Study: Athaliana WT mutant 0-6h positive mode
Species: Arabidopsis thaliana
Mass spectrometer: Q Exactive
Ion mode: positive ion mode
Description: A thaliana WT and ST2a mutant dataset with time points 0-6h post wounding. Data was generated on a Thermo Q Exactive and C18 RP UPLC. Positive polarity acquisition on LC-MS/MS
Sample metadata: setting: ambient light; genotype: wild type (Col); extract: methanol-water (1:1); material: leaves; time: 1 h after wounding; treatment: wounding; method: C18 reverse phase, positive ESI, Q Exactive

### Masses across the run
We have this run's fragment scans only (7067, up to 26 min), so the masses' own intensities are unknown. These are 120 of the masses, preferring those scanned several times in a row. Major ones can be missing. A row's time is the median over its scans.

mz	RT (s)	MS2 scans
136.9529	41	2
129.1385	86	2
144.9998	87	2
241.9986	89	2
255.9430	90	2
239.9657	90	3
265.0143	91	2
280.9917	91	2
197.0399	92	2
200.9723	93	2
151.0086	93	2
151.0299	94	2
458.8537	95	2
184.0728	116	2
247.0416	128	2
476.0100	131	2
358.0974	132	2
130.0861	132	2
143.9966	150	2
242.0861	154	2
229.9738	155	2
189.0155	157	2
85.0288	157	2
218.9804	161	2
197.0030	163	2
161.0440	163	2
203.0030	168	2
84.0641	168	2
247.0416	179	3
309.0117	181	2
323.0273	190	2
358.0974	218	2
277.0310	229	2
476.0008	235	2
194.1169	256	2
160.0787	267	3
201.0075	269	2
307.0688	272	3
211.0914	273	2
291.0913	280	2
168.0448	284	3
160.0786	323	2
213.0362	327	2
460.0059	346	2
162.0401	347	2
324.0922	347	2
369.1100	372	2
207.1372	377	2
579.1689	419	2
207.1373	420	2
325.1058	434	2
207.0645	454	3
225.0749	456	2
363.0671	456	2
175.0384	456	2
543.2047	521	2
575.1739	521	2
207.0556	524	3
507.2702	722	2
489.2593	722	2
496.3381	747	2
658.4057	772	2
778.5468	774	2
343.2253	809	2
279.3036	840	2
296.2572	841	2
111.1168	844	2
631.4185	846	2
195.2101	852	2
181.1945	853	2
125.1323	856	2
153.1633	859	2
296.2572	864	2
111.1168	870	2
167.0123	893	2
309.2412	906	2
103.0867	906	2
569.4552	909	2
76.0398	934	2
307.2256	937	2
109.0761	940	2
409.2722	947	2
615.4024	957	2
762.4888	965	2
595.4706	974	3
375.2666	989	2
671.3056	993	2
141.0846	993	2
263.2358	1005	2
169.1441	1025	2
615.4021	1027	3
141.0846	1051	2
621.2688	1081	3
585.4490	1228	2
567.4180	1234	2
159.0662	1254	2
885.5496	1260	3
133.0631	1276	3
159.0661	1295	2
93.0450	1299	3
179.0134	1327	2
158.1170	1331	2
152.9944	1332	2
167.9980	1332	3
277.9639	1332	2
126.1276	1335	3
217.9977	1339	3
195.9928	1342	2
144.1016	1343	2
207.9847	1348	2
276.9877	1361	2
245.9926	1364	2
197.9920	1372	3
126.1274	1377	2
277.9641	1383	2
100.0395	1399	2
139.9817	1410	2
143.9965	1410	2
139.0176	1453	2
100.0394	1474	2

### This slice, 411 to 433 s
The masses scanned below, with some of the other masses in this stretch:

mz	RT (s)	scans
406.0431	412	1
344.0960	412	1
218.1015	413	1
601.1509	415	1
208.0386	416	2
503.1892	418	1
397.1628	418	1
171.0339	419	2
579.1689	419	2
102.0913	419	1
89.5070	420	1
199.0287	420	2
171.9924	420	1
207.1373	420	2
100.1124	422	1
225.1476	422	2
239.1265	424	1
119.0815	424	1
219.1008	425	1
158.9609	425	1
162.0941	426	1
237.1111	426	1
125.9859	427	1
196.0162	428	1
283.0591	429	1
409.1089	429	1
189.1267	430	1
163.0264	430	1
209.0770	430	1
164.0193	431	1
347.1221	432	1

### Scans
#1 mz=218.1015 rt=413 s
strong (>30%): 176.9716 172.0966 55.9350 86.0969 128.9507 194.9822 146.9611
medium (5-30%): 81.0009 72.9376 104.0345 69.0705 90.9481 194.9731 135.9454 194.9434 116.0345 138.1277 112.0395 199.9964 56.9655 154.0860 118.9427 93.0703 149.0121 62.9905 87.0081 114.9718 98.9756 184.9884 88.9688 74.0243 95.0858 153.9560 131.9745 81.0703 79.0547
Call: Ion C9H16NO5+, likely [M+H]+ of C9H15NO5; structure open. Some main peaks are unassigned, so the spectrum may be mixed.

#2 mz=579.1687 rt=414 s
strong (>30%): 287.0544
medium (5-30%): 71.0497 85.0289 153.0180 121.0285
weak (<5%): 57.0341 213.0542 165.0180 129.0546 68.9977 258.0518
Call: Level 2: Kaempferitrin | C27H30O14 | [M+H]+ | CC1OC(Oc2cc(O)c3c(=O)c(OC4OC(C)C(O)C(O)C4O)c(-c4ccc(O)cc4)oc3c2)C(O)C(O)C1O A positional isomer or stereoisomer could give the same spectrum. Compound class: Flavonoids.
Annotated peaks: 57.0341 C3H5O+; 71.0497 C4H7O+; 85.0289 C4H5O2+; 121.0285 C7H5O2+; 153.0180 C7H5O4+; 165.0180 C8H5O4+

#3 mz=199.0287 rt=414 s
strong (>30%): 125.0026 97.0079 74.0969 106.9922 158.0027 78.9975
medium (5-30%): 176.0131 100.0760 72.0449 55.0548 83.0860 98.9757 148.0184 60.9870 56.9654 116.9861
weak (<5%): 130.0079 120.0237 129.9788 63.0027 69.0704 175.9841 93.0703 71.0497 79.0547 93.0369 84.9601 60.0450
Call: By mass alone: 72.0449 C3H6NO+, 55.0548 C4H7+.

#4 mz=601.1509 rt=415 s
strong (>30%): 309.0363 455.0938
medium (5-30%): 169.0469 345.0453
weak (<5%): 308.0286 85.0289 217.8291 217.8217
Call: Elutes with scan 2, and the two masses fit one molecule, C27H30O14, as [M+H]+ there and [M+Na]+ here. So this ion is probably C27H30NaO14+.

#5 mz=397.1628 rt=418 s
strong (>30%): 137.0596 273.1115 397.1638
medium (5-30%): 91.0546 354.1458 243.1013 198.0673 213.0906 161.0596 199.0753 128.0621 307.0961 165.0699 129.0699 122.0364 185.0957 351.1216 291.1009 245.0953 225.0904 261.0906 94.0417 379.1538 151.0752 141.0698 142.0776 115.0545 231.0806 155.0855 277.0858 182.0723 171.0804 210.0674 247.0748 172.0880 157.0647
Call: Tentative composition C23H25O6+.
Annotated peaks: 91.0546 C7H7+; 94.0417 C6H6O+•; 115.0545 C9H7+; 122.0364 C7H6O2+•; 128.0621 C10H8+•; 129.0699 C10H9+; 137.0596 C8H9O2+; 141.0698 C11H9+; 142.0776 C11H10+•; 151.0752 C9H11O2+; 155.0855 C12H11+; 157.0647 C11H9O+; 161.0596 C10H9O2+; 165.0699 C13H9+; 171.0804 C12H11O+; 185.0957 C13H13O+; 198.0673 C13H10O2+•; 199.0753 C13H11O2+ loss of C10H14O4; 213.0906 C14H13O2+ loss of C9H12O4; 231.0806 C17H11O+ loss of C6H14O5; 243.1013 C15H15O3+ loss of C8H10O3; 261.0906 C18H13O2+ loss of C5H12O4; 277.0858 C18H13O3+ loss of C5H12O3; 307.0961 C19H15O4+ loss of C4H10O2; 354.1458 C21H22O5+•; 379.1538 C23H23O5+ loss of H2O; 397.1638 C23H25O6+ precursor

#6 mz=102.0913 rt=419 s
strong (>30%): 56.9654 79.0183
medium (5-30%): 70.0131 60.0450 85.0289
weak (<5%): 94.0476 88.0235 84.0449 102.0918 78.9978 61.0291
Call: Tentative composition C5H12NO+. Another ion of the same compound would help confirm this. Some main peaks are unassigned, so the spectrum may be mixed.

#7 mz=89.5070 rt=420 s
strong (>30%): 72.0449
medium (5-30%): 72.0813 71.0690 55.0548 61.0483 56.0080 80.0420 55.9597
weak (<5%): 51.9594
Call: Not annotated.

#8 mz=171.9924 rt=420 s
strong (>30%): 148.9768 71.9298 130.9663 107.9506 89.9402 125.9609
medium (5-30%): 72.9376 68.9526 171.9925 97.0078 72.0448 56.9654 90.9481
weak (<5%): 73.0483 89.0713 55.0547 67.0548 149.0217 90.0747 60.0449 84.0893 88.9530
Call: Likely inorganic or metal-containing ion.

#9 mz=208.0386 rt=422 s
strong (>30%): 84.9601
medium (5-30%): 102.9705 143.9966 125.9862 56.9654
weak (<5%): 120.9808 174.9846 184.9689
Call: Likely inorganic or metal-containing ion.

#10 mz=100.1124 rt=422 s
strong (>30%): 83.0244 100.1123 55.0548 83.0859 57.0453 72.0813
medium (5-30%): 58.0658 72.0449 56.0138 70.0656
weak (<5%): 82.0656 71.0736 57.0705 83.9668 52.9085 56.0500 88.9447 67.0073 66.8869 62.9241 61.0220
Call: Losses from the precursor: NH3 to 83.0859, C2H4 to 72.0813, C3H6 to 58.0658, C2H7N to 55.0548. By mass alone: 83.0859 C6H11+, 72.0813 C4H10N+, 70.0656 C4H8N+, 58.0658 C3H8N+, 55.0548 C4H7+.

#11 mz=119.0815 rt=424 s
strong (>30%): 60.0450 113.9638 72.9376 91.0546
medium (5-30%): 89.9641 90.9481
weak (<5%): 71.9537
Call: Tentative composition C4H11N2O2+. Some main peaks are unassigned, so the spectrum may be mixed.

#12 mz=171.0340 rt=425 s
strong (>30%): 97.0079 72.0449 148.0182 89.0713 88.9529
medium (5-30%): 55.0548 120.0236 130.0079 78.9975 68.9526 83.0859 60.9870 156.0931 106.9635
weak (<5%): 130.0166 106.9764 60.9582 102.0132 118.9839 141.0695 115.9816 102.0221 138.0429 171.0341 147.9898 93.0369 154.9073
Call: By mass alone: 55.0548 C4H7+.

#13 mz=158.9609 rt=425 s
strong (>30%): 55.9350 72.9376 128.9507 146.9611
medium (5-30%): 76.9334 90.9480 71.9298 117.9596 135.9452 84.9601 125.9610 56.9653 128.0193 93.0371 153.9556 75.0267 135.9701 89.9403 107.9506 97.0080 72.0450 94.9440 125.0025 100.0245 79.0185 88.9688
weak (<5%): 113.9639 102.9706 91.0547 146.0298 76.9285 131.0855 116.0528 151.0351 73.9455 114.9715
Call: Likely inorganic or metal-containing ion.

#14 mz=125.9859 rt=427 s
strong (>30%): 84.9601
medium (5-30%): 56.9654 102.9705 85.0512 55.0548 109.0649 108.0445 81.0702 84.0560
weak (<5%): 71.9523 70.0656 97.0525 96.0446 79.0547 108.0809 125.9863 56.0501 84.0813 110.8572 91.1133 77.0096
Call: Probably not a sample metabolite as such: calcium adduct ion, CaC3H4NO2+.

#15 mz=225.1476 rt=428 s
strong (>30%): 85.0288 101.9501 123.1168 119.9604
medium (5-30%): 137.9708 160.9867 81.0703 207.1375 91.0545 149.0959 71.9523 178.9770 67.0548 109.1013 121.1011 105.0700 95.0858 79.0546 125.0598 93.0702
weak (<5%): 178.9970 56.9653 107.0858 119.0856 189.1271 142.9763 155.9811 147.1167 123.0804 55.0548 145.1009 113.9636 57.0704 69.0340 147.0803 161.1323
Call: Ion C13H21O3+, likely [M+H]+ of C13H20O3; structure open.
Annotated peaks: 67.0548 C5H7+ loss of C8H14O3; 79.0546 C6H7+ loss of C7H14O3; 81.0703 C6H9+ loss of C7H12O3; 85.0288 C4H5O2+ loss of C9H16O; 91.0545 C7H7+ loss of C6H14O3; 93.0702 C7H9+ loss of C6H12O3; 95.0858 C7H11+ loss of C6H10O3; 105.0700 C8H9+ loss of C5H12O3; 107.0858 C8H11+ loss of C5H10O3; 109.1013 C8H13+ loss of C5H8O3; 119.0856 C9H11+ loss of C4H10O3; 121.1011 C9H13+ loss of C4H8O3; 123.1168 C9H15+ loss of C4H6O3; 125.0598 C7H9O2+ loss of C6H12O; 149.0959 C10H13O+ loss of C3H8O2; 207.1375 C13H19O2+ loss of H2O

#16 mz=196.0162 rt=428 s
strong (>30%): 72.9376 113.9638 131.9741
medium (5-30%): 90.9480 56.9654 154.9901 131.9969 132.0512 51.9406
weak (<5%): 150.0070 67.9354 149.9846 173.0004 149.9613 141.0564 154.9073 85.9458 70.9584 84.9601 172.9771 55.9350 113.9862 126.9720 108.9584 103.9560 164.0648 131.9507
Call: Likely inorganic or metal-containing ion.

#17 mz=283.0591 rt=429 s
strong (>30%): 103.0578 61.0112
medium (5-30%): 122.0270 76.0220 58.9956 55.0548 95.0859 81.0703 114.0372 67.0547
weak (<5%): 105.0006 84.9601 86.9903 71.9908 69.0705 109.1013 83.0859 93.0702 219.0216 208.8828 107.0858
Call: By mass alone: 95.0859 C7H11+, 81.0703 C6H9+, 67.0547 C5H7+, 55.0548 C4H7+. Tentative formulas, best first: C8H15N2O7S+, score 0.13.

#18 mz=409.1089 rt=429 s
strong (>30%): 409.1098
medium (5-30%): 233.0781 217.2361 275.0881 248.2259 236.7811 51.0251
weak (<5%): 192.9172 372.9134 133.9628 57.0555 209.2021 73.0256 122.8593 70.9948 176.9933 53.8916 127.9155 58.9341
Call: Tentative composition C17H22NaO10+. This scan alone may not settle the call.

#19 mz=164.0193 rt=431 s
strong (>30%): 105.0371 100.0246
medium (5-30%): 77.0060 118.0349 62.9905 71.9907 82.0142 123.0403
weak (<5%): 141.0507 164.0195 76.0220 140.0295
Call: Ion C5H10NOS2+, likely [M+H]+ of C5H9NOS2; structure open. Likely class: Sulfoxides.
Candidates for C5H9NOS2 [M+H]+, with the chance of each: Iberin, C[S+]([O-])CCCN=C=S, p=61%; none of these, p=39%
Annotated peaks: 62.9905 CH3OS+ loss of C4H7NS; 71.9907 C2H2NS+ loss of C3H8OS; 77.0060 C2H5OS+ loss of C3H5NS; 105.0371 C4H9OS+ loss of CHNS; 164.0195 C5H10NOS2+ precursor

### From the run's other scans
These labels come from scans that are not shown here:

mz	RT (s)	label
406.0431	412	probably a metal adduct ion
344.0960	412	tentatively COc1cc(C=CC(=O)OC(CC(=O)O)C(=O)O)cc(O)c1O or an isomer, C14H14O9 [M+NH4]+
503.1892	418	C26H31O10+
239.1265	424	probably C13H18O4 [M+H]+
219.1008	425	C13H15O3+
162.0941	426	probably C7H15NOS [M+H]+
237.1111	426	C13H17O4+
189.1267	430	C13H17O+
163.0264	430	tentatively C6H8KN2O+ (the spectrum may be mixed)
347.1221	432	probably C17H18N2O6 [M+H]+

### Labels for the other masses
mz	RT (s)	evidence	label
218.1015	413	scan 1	probably C9H15NO5 [M+H]+ (the spectrum may be mixed)
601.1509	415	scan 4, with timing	probably [M+Na]+ of the molecule that gives 579.1689 (putatively Kaempferitrin or an isomer)
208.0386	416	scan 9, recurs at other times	probably an inorganic or metal-containing ion (perhaps background, or a peak's tail)
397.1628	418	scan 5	tentatively C23H25O6+
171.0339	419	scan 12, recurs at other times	no label (perhaps background, or a peak's tail)
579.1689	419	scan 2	putatively Kaempferitrin or an isomer, C27H30O14 [M+H]+
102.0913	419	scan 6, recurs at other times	tentatively C5H12NO+ (the spectrum may be mixed) (perhaps background, or a peak's tail)
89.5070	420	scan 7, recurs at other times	no label (perhaps background, or a peak's tail)
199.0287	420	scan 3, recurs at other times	no label (perhaps background, or a peak's tail)
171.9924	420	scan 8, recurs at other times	probably an inorganic or metal-containing ion (perhaps background, or a peak's tail)
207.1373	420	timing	probably [M+H-H2O]+ of the molecule that gives 225.1476 (C13H20O3)
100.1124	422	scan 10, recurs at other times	no label (perhaps background, or a peak's tail)
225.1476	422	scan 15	probably C13H20O3 [M+H]+
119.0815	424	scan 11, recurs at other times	tentatively C4H11N2O2+ (the spectrum may be mixed) (perhaps background, or a peak's tail)
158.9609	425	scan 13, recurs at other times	probably an inorganic or metal-containing ion (perhaps background, or a peak's tail)
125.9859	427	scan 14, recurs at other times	probably a calcium adduct ion (perhaps background, or a peak's tail)
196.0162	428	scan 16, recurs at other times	probably an inorganic or metal-containing ion (perhaps background, or a peak's tail)
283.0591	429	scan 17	no label
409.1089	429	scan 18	tentatively C17H22NaO10+
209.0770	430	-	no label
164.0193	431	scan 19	probably C5H9NOS2 [M+H]+

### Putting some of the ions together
- At 419 s, 2 masses probably come from one molecule, putatively Kaempferitrin or an isomer (C27H30O14): 579.1689 [M+H]+ and 601.1509 [M+Na]+.
- At 422 s, 2 masses probably come from one molecule, C13H20O3: 225.1476 [M+H]+ and 207.1373 [M+H-H2O]+.